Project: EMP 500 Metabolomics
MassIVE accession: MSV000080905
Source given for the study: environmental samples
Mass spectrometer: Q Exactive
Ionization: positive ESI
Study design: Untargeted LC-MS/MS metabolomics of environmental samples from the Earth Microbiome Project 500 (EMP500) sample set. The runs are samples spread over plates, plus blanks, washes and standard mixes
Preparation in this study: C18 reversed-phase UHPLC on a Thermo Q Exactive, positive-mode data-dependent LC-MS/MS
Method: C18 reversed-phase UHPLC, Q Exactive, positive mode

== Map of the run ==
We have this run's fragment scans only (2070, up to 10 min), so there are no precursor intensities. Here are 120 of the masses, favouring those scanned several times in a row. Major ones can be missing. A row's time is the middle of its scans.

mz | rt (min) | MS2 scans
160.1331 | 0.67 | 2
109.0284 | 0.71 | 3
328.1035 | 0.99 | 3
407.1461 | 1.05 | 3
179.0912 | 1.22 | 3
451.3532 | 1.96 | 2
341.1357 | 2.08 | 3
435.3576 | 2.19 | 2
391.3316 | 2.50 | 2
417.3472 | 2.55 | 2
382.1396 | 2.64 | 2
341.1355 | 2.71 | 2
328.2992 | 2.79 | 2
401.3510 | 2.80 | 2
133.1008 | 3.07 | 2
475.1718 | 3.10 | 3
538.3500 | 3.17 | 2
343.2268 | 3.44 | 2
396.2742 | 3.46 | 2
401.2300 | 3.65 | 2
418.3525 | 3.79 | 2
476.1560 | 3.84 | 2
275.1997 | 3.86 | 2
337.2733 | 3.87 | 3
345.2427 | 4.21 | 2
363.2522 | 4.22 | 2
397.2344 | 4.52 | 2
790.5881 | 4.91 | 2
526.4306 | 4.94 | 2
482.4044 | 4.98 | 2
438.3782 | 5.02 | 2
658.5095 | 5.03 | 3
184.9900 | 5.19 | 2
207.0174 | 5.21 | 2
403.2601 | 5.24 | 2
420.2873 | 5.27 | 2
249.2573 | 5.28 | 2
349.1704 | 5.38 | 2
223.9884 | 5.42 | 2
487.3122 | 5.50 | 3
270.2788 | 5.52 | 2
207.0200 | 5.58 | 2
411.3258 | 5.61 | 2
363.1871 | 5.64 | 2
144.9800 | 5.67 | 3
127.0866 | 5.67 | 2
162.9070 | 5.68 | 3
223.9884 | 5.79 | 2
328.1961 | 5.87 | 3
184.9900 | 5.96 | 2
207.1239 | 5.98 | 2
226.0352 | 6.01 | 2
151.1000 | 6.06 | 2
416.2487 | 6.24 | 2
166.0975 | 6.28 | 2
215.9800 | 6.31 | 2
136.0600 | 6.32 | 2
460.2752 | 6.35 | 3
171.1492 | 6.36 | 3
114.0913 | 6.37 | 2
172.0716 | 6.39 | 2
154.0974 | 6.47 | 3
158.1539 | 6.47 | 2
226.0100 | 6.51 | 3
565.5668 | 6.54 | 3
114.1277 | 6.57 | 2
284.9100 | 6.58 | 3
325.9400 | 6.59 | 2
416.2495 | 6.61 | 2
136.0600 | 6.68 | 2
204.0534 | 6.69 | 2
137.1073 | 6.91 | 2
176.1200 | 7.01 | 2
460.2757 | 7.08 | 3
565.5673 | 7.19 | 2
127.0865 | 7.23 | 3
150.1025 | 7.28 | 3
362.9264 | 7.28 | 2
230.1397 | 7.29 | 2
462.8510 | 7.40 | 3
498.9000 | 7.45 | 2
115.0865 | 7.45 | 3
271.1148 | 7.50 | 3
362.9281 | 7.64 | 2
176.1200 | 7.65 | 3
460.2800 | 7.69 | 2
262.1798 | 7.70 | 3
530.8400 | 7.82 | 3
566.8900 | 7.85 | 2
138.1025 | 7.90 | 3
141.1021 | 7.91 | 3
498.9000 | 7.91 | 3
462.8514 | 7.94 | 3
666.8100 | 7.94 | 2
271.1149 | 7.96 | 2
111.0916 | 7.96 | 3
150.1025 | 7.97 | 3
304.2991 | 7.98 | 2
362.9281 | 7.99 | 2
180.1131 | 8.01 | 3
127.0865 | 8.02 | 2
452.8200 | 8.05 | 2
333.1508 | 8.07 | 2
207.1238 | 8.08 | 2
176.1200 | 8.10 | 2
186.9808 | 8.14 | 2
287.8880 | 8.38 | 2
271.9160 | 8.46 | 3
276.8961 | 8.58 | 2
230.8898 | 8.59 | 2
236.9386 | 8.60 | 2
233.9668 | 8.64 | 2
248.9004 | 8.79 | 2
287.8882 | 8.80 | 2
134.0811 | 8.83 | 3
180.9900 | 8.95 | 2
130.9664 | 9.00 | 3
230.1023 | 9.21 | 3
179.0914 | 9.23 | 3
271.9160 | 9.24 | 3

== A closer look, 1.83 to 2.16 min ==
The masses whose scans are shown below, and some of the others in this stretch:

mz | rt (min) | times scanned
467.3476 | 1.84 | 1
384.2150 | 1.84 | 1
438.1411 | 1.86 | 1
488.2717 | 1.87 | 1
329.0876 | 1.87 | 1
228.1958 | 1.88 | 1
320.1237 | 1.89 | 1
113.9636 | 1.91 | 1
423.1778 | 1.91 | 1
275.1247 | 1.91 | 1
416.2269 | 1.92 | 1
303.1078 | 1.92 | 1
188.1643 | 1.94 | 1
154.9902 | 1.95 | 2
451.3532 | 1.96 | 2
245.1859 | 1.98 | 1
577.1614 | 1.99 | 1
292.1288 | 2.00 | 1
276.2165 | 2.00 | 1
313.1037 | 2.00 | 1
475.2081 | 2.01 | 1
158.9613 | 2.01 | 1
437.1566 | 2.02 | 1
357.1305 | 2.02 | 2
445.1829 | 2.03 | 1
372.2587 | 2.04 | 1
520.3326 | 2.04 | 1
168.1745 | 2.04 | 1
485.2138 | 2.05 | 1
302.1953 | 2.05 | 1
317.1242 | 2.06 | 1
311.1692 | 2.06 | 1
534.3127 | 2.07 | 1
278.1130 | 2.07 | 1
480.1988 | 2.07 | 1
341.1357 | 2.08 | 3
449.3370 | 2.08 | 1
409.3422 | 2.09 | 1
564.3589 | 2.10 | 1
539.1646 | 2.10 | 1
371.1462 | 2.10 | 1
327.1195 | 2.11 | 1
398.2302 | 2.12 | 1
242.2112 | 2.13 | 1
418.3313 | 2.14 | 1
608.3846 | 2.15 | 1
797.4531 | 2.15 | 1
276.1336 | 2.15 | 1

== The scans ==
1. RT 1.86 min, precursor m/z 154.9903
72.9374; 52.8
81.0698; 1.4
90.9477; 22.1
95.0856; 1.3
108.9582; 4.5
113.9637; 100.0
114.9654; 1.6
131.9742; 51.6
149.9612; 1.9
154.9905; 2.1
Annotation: Reads as inorganic or metal-containing ion.

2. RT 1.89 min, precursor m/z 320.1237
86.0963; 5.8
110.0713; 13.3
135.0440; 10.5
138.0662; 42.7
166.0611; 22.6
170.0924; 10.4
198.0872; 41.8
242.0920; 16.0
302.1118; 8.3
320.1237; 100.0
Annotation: Ion C15H18N3O5+, likely [M+H]+ of C15H17N3O5; structure open.
Annotated peaks:
- 86.0963 = C5H12N+
- 110.0713 = C5H8N3+
- 135.0440 = C8H7O2+
- 138.0662 = C6H8N3O+
- 166.0611 = C7H8N3O2+
- 170.0924 = C7H12N3O2+
- 198.0872 = C8H12N3O3+
- 242.0920 = C13H12N3O2+ (C2H6O3 lost)
- 320.1237 = precursor

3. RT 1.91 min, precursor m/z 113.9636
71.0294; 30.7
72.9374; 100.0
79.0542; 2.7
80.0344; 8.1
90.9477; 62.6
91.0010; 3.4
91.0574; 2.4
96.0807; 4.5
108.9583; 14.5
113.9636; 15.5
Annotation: Reads as iron adduct ion (FeC2H4NO+).

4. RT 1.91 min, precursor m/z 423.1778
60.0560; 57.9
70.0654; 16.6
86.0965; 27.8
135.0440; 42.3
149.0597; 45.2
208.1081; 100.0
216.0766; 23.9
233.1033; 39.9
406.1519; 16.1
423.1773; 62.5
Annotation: Ion C21H23N6O4+, likely [M+H]+ of C21H22N6O4; structure open.
Annotated peaks:
- 70.0654 = C4H8N+
- 86.0965 = C5H12N+
- 135.0440 = C8H7O2+
- 149.0597 = C9H9O2+
- 208.1081 = C10H14N3O2+
- 216.0766 = C11H10N3O2+
- 233.1033 = C11H13N4O2+
- 406.1519 = C21H20N5O4+ (NH3 lost)
- 423.1773 = precursor

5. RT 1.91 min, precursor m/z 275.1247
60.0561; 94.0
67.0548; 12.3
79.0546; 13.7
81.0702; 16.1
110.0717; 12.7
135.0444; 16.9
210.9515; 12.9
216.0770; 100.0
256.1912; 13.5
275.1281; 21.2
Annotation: Best ion formula, uncertain: C12H15N6O2+.
Annotated peaks:
- 67.0548 = C5H7+
- 79.0546 = C6H7+
- 81.0702 = C6H9+
- 110.0717 = C5H8N3+
- 135.0444 = C8H7O2+
- 216.0770 = C11H10N3O2+ (CH5N3 lost)
- 275.1281 = precursor

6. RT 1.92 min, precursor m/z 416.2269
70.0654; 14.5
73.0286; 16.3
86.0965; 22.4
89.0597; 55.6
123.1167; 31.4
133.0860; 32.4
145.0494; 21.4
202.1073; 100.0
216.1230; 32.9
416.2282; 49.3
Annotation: Ion C20H34NO8+, likely [M+H]+ of C20H33NO8; structure open.
Annotated peaks:
- 70.0654 = C4H8N+
- 73.0286 = C3H5O2+
- 86.0965 = C5H12N+
- 89.0597 = C4H9O2+
- 123.1167 = C9H15+
- 133.0860 = C6H13O3+
- 145.0494 = C6H9O4+
- 202.1073 = C9H16NO4+
- 216.1230 = C10H18NO4+
- 416.2282 = precursor

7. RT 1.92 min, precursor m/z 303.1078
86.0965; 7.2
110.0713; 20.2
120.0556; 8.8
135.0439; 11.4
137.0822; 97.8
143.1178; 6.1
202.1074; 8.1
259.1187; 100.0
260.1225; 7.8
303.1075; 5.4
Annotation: Ranked ion formulas (unconfirmed): C14H15N4O4+, score 0.21. Precursor loses CO2 to 259.1187. Small ions: 137.0822 C6H9N4+, 120.0556 C6H6N3+, 110.0713 C5H8N3+, 86.0965 C5H12N+. Often a marker: 110.0713 (histidine immonium); isomers are possible.

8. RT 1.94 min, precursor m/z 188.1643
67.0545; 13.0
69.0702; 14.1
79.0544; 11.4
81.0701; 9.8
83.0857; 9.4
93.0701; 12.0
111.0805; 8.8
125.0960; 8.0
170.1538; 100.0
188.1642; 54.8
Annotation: The ion is C10H22NO2+.
Annotated peaks:
- 67.0545 = C5H7+
- 69.0702 = C5H9+
- 79.0544 = C6H7+
- 81.0701 = C6H9+
- 83.0857 = C6H11+
- 93.0701 = C7H9+
- 111.0805 = C7H11O+
- 125.0960 = C8H13O+
- 170.1538 = C10H20NO+ (H2O lost)
- 188.1642 = precursor

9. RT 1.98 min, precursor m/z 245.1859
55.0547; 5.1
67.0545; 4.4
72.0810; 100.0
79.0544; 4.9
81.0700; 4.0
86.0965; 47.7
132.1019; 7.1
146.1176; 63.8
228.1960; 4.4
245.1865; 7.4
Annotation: Ion C12H25N2O3+, likely [M+H]+ of C12H24N2O3; structure open. Likely class: Carboxylic acids and derivatives.
Annotated peaks:
- 55.0547 = C4H7+
- 67.0545 = C5H7+
- 72.0810 = C4H10N+
- 79.0544 = C6H7+
- 81.0700 = C6H9+
- 86.0965 = C5H12N+
- 132.1019 = C6H14NO2+
- 146.1176 = C7H16NO2+ (C5H9NO lost)
- 245.1865 = precursor

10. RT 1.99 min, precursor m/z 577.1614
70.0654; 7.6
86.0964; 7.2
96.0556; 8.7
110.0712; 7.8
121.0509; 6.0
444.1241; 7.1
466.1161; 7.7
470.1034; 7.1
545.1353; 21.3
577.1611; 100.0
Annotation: Precursor loses CH4O to 545.1353. Small ions: 121.0509 C5H5N4+, 110.0712 C5H8N3+, 96.0556 C4H6N3+, 86.0964 C5H12N+, 70.0654 C4H8N+. Often a marker: 110.0712 (histidine immonium), 86.0964 (leucine or isoleucine immonium), 70.0654 (proline immonium); isomers are possible.

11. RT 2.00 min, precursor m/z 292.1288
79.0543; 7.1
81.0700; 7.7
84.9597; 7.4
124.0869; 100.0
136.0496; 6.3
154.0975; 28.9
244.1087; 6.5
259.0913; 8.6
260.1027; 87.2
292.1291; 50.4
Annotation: Best formula C14H17N3O4 as [M+H]+; not identified further.
Annotated peaks:
- 79.0543 = C6H7+
- 81.0700 = C6H9+
- 124.0869 = C6H10N3+
- 136.0496 = C6H6N3O+
- 154.0975 = C7H12N3O+
- 244.1087 = C13H14N3O2+ (CH4O2 lost)
- 260.1027 = C13H14N3O3+ (CH4O lost)
- 292.1291 = precursor

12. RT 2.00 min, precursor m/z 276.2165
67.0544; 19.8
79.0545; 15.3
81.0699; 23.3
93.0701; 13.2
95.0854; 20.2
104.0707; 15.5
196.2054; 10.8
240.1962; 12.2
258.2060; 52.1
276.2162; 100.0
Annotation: Ion C14H30NO4+, likely [M+H]+ of C14H29NO4; structure open.
Annotated peaks:
- 67.0544 = C5H7+
- 79.0545 = C6H7+
- 81.0699 = C6H9+
- 93.0701 = C7H9+
- 95.0854 = C7H11+
- 104.0707 = C4H10NO2+
- 196.2054 = C13H26N+ (CH4O4 lost)
- 240.1962 = C14H26NO2+ (2 H2O lost)
- 258.2060 = C14H28NO3+ (H2O lost)
- 276.2162 = precursor

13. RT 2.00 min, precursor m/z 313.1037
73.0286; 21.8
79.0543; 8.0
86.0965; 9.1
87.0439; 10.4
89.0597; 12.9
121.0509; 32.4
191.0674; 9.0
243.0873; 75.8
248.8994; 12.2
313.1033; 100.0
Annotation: Ranked ion formulas (unconfirmed): C14H13N6O3+, score 0.25. Small ions: 121.0509 C5H5N4+, 89.0597 C4H9O2+, 87.0439 C4H7O2+, 86.0965 C5H12N+, 79.0543 C6H7+, 73.0286 C3H5O2+. Often a marker: 89.0597 (polyethylene glycol unit); isomers are possible.

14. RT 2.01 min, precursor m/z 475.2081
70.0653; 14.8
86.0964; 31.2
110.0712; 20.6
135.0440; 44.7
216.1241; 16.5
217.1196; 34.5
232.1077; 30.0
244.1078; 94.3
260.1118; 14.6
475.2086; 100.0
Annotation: Best ion formula, uncertain: C25H27N6O4+.
Annotated peaks:
- 70.0653 = C4H8N+
- 86.0964 = C5H12N+
- 110.0712 = C5H8N3+
- 135.0440 = C8H7O2+
- 216.1241 = C11H14N5+
- 217.1196 = C10H13N6+
- 232.1077 = C12H14N3O2+
- 244.1078 = C13H14N3O2+
- 475.2086 = precursor

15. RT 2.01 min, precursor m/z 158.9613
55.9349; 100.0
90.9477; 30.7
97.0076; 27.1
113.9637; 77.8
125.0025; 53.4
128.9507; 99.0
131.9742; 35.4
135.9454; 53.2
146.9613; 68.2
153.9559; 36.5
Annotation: Reads as inorganic or metal-containing ion.

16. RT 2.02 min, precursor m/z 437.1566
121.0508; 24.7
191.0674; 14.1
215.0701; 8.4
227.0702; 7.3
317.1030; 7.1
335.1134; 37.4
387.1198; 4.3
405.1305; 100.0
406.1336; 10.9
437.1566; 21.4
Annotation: Best ion formula, uncertain: C21H21N6O5+.
Annotated peaks:
- 121.0508 = C5H5N4+
- 191.0674 = C7H7N6O+
- 215.0701 = C13H11O3+
- 227.0702 = C14H11O3+
- 317.1030 = C18H13N4O2+
- 335.1134 = C18H15N4O3+
- 387.1198 = C20H15N6O3+
- 405.1305 = C20H17N6O4+ (CH4O lost)
- 437.1566 = precursor

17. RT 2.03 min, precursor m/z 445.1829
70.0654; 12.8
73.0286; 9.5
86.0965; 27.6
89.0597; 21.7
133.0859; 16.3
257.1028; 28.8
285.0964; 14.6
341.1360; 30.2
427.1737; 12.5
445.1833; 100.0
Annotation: Precursor loses H2O to 427.1737. Small ions: 133.0859 C6H13O3+, 89.0597 C4H9O2+, 86.0965 C5H12N+, 73.0286 C3H5O2+, 70.0654 C4H8N+. Often a marker: 133.0859 (polyethylene glycol unit), 89.0597 (polyethylene glycol unit), 86.0965 (leucine or isoleucine immonium); isomers are possible.

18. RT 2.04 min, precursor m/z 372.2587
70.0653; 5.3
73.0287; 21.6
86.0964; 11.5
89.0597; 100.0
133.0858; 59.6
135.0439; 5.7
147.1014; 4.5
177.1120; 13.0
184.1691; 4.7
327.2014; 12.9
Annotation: Ion C16H38NO8+, likely [M+NH4]+ of C16H34O8; structure open. Likely class: Organooxygen compounds.
Annotated peaks:
- 73.0287 = C3H5O2+
- 89.0597 = C4H9O2+
- 133.0858 = C6H13O3+
- 135.0439 = C8H7O2+
- 147.1014 = C7H15O3+
- 177.1120 = C8H17O4+
- 184.1691 = C11H22NO+
- 327.2014 = C14H31O8+ (C2H7N lost)
Structure candidates for C16H34O8 [M+NH4]+, most likely first:
- COCCOCCOCCOCCOCCOCCOCCOC: 0.08
- CC(O)COC(C)COCCOCCOCCOCCOCCO (in silico): 0.06
- OCCCOCCOCCOCCOCCOCCOCCCO: 0.04
- none of these: 0.82

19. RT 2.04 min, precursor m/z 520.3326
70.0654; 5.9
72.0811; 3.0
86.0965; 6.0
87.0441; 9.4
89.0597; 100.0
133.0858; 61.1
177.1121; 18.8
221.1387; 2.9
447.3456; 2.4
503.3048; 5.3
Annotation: The ion is C22H50NO12+. Likely class: Organooxygen compounds.
Annotated peaks:
- 87.0441 = C4H7O2+
- 89.0597 = C4H9O2+
- 133.0858 = C6H13O3+
- 177.1121 = C8H17O4+
- 503.3048 = C22H47O12+ (NH3 lost)

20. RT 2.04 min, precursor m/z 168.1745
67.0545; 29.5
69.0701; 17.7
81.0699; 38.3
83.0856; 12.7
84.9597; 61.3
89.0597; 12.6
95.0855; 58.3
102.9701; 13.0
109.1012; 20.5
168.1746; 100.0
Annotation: The ion is C11H22N+.
Annotated peaks:
- 67.0545 = C5H7+
- 69.0701 = C5H9+ (C6H13N lost)
- 81.0699 = C6H9+ (C5H13N lost)
- 83.0856 = C6H11+ (C5H11N lost)
- 95.0855 = C7H11+ (C4H11N lost)
- 109.1012 = C8H13+ (C3H9N lost)
- 168.1746 = precursor

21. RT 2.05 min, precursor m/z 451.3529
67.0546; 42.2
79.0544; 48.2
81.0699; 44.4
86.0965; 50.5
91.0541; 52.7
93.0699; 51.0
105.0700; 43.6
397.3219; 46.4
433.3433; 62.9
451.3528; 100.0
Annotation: Best ion formula, uncertain: C26H47N2O4+.
Annotated peaks:
- 67.0546 = C5H7+
- 79.0544 = C6H7+
- 81.0699 = C6H9+
- 86.0965 = C5H12N+
- 91.0541 = C7H7+
- 93.0699 = C7H9+
- 105.0700 = C8H9+
- 397.3219 = C26H41N2O+ (3 H2O lost)
- 433.3433 = C26H45N2O3+ (H2O lost)
- 451.3528 = precursor
Structure candidates for C26H46N2O4 [M+H]+, most likely first:
- CCCCCC(O)C=CC1C(O)CC(=O)C1CC=CCCCCCC(=O)NCCCCN (in silico): 0.11
- none of these: 0.89

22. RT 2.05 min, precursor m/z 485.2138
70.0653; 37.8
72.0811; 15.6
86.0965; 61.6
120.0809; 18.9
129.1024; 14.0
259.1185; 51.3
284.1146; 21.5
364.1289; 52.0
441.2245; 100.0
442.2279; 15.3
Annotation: Ranked ion formulas (unconfirmed): C23H29N6O6+, score 0.08. Precursor loses CO2 to 441.2245. Small ions: 129.1024 C6H13N2O+, 120.0809 C8H10N+, 86.0965 C5H12N+, 72.0811 C4H10N+, 70.0653 C4H8N+. Often a marker: 120.0809 (phenylalanine immonium), 86.0965 (leucine or isoleucine immonium), 70.0653 (proline immonium); isomers are possible.

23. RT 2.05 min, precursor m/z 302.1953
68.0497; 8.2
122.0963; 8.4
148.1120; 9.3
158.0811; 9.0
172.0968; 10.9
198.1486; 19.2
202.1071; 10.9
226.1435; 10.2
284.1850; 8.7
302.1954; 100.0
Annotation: Ion C15H28NO5+, likely [M+H]+ of C15H27NO5; structure open.
Annotated peaks:
- 68.0497 = C4H6N+
- 122.0963 = C8H12N+
- 148.1120 = C10H14N+
- 158.0811 = C7H12NO3+
- 172.0968 = C8H14NO3+
- 198.1486 = C11H20NO2+
- 202.1071 = C9H16NO4+
- 226.1435 = C12H20NO3+ (C3H8O2 lost)
- 284.1850 = C15H26NO4+ (H2O lost)
- 302.1954 = precursor

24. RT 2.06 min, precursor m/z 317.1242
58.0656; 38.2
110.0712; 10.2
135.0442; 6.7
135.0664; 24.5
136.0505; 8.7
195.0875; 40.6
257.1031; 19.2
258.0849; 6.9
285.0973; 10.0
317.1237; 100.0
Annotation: Ranked ion formulas (unconfirmed): C15H17N4O4+, score 0.39. Precursor loses CH4O to 285.0973, C2H4O2 to 257.1031. Small ions: 135.0664 C6H7N4+, 110.0712 C5H8N3+, 58.0656 C3H8N+. Often a marker: 110.0712 (histidine immonium); isomers are possible.

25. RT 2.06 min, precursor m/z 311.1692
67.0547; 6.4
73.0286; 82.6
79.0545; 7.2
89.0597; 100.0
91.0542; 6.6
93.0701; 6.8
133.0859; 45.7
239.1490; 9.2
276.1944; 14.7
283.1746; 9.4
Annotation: Ion C13H27O8+, likely [M+H]+ of C13H26O8; structure open. Likely class: Carboxylic acids and derivatives.
Annotated peaks:
- 67.0547 = C5H7+
- 73.0286 = C3H5O2+
- 79.0545 = C6H7+
- 89.0597 = C4H9O2+
- 91.0542 = C7H7+
- 93.0701 = C7H9+
- 133.0859 = C6H13O3+
- 239.1490 = C10H23O6+ (C3H4O2 lost)
- 283.1746 = C12H27O7+ (CO lost)
Structure candidates for C13H26O8 [M+H]+, most likely first:
- O=COCCOCCOCCOCCOCCOCCO: 0.56
- O=C(O)CCOCCOCCOCCOCCOCCO: 0.03
- none of these: 0.41

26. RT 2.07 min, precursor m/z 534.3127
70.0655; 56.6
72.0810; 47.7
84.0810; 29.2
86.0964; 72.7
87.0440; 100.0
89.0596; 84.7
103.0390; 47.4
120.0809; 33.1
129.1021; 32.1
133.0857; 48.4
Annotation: Best ion formula, uncertain: C22H48NO13+.
Annotated peaks:
- 87.0440 = C4H7O2+
- 89.0596 = C4H9O2+
- 103.0390 = C4H7O3+
- 133.0857 = C6H13O3+

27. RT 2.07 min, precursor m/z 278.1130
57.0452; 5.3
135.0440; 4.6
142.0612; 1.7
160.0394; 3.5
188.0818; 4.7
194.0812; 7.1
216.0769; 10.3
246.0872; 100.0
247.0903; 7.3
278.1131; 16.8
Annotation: Ion C13H16N3O4+, likely [M+H]+ of C13H15N3O4; structure open.
Annotated peaks:
- 57.0452 = C2H5N2+
- 135.0440 = C8H7O2+
- 188.0818 = C10H10N3O+ (C3H6O3 lost)
- 194.0812 = C10H12NO3+ (C3H4N2O lost)
- 216.0769 = C11H10N3O2+ (C2H6O2 lost)
- 246.0872 = C12H12N3O3+ (CH4O lost)
- 278.1131 = precursor

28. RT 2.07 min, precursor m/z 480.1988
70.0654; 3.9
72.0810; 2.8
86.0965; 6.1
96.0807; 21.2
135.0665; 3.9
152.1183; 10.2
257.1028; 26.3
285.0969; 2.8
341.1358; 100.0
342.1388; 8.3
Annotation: Small ions: 152.1183 C8H14N3+, 96.0807 C6H10N+, 86.0965 C5H12N+.

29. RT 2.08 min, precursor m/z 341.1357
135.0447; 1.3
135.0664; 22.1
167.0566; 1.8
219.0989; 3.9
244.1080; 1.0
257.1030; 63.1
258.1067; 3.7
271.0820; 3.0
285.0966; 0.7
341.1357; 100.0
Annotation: Ion C16H17N6O3+, likely [M+H]+ of C16H16N6O3; structure open.
Annotated peaks:
- 135.0664 = C6H7N4+
- 219.0989 = C9H11N6O+
- 257.1030 = C13H13N4O2+ (C3H4N2O lost)
- 271.0820 = C13H11N4O3+ (C3H6N2 lost)
- 341.1357 = precursor
Structure candidates for C16H16N6O3 [M+H]+, most likely first:
- clathridimine, CN1C(=N)NC(=Nc2nc(Cc3ccc4c(c3)OCO4)cn2C)C1=O: 0.25
- Cc1noc(CNc2ncc(Cc3ccc4c(c3)OCO4)c(N)n2)n1 (in silico): 0.05
- none of these: 0.70

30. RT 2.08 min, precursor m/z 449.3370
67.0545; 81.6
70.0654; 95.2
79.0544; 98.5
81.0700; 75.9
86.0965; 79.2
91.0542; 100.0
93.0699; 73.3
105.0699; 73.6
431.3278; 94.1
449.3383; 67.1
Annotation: The ion is C26H45N2O4+.
Annotated peaks:
- 67.0545 = C5H7+
- 70.0654 = C4H8N+
- 79.0544 = C6H7+
- 81.0700 = C6H9+
- 86.0965 = C5H12N+
- 91.0542 = C7H7+
- 93.0699 = C7H9+
- 105.0699 = C8H9+
- 431.3278 = C26H43N2O3+ (H2O lost)
- 449.3383 = precursor

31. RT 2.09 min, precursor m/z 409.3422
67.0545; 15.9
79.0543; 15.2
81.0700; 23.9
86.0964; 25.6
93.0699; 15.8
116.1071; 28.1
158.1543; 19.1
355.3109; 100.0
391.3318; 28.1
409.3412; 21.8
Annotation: Ion C24H45N2O3+, likely [M+H]+ of C24H44N2O3; structure open.
Annotated peaks:
- 67.0545 = C5H7+
- 79.0543 = C6H7+
- 81.0700 = C6H9+
- 86.0964 = C5H12N+
- 93.0699 = C7H9+
- 116.1071 = C6H14NO+
- 158.1543 = C9H20NO+
- 355.3109 = C24H39N2+ (3 H2O lost)
- 391.3318 = C24H43N2O2+ (H2O lost)
- 409.3412 = precursor

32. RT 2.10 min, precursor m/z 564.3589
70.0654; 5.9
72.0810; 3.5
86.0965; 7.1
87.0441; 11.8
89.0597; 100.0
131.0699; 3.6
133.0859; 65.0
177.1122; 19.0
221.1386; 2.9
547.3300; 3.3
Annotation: The ion is C24H54NO13+. Likely class: Organooxygen compounds.
Annotated peaks:
- 87.0441 = C4H7O2+
- 89.0597 = C4H9O2+
- 133.0859 = C6H13O3+
- 177.1122 = C8H17O4+

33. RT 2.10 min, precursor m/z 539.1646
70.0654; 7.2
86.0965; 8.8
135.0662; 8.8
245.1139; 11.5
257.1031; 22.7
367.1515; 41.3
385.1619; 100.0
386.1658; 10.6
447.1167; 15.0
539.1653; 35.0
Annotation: Small ions: 86.0965 C5H12N+, 70.0654 C4H8N+.

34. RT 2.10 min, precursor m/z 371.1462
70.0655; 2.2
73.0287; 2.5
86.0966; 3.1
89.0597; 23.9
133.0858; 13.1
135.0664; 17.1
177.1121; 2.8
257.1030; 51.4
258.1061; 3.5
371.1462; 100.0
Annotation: Best ion formula, uncertain: C19H24NaO6+. This ion alone may not settle the call.
Annotated peaks:
- 73.0287 = C3H5O2+
- 89.0597 = C4H9O2+
- 133.0858 = C6H13O3+
- 177.1121 = C8H17O4+
- 257.1030 = C12H17O6+
- 371.1462 = precursor

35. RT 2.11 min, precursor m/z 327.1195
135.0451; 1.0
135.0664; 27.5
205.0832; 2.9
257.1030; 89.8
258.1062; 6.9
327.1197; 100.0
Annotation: Ranked ion formulas (unconfirmed): C15H15N6O3+, score 0.10. Small ions: 135.0664 C6H7N4+.

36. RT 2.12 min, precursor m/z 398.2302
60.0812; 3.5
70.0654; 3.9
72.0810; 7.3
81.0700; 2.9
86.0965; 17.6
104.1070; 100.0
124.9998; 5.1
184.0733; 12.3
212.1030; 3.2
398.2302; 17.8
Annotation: Likely the lipid LPC 9:0 (C17H36NO7P, [M+H]+).
Annotated peaks:
- 72.0810 = C4H10N+
- 86.0965 = C5H12N+
- 104.1070 = C5H14NO+
- 124.9998 = C2H6O4P+
- 184.0733 = C5H15NO4P+
- 398.2302 = precursor

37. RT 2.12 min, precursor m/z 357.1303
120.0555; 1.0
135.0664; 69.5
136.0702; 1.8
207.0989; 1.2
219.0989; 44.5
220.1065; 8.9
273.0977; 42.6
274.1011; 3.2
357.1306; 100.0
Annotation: Ranked ion formulas (unconfirmed): C16H17N6O4+, score 0.50. Small ions: 135.0664 C6H7N4+.

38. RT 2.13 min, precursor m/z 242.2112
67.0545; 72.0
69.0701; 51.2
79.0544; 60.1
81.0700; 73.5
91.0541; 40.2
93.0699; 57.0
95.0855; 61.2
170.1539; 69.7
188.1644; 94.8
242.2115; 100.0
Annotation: The ion is C14H28NO2+.
Annotated peaks:
- 67.0545 = C5H7+
- 69.0701 = C5H9+
- 79.0544 = C6H7+
- 81.0700 = C6H9+
- 91.0541 = C7H7+
- 93.0699 = C7H9+
- 95.0855 = C7H11+
- 170.1539 = C10H20NO+ (C4H8O lost)
- 188.1644 = C10H22NO2+ (C4H6 lost)
- 242.2115 = precursor

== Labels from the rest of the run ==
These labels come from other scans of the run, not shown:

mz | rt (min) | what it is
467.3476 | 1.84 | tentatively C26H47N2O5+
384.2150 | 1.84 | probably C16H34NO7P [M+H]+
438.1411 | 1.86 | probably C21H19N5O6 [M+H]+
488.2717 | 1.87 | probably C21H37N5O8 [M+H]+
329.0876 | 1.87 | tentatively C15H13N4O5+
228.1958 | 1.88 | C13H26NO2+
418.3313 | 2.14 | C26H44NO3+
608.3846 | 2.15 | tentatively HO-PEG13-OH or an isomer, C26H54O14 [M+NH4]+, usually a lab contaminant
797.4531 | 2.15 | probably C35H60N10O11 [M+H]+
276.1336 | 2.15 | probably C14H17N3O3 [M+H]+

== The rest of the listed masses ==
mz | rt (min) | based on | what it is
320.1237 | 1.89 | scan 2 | probably C15H17N3O5 [M+H]+
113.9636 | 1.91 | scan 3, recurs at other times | probably an iron adduct ion (perhaps background, or a peak's tail)
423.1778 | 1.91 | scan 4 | probably C21H22N6O4 [M+H]+
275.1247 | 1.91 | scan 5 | tentatively C12H15N6O2+
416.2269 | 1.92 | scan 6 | probably C20H33NO8 [M+H]+
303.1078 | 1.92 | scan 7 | unassigned
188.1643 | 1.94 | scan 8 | C10H22NO2+
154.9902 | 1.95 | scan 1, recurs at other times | probably an inorganic or metal-containing ion (perhaps background, or a peak's tail)
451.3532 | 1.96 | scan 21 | tentatively C26H47N2O4+
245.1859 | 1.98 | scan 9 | probably C12H24N2O3 [M+H]+
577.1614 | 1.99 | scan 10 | unassigned
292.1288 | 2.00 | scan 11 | probably C14H17N3O4 [M+H]+
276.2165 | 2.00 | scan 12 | probably C14H29NO4 [M+H]+
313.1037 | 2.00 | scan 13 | unassigned
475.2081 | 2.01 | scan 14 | tentatively C25H27N6O4+
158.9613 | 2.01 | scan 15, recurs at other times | probably an inorganic or metal-containing ion (perhaps background, or a peak's tail)
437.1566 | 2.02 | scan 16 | tentatively C21H21N6O5+
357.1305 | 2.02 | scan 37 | unassigned
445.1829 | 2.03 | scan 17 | unassigned
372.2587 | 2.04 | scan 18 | probably C16H34O8 [M+NH4]+
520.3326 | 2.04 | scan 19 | C22H50NO12+, in a PEG-type series, so probably a contaminant
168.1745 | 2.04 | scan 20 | C11H22N+
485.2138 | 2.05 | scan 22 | unassigned
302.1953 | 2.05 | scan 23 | probably C15H27NO5 [M+H]+
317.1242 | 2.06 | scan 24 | unassigned
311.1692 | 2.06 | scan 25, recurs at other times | probably C13H26O8 [M+H]+ (perhaps background, or a peak's tail)
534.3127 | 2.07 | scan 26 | tentatively C22H48NO13+
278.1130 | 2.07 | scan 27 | probably C13H15N3O4 [M+H]+
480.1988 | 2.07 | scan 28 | unassigned
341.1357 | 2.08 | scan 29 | probably C16H16N6O3 [M+H]+
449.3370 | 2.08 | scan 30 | C26H45N2O4+
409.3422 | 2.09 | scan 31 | probably C24H44N2O3 [M+H]+
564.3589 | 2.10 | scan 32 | C24H54NO13+, in a PEG-type series, so probably a contaminant
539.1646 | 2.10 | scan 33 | unassigned
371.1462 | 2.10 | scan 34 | tentatively C19H24NaO6+
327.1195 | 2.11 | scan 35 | unassigned
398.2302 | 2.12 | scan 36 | likely LPC 9:0, C17H36NO7P [M+H]+, often an added standard
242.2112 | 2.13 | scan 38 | C14H28NO2+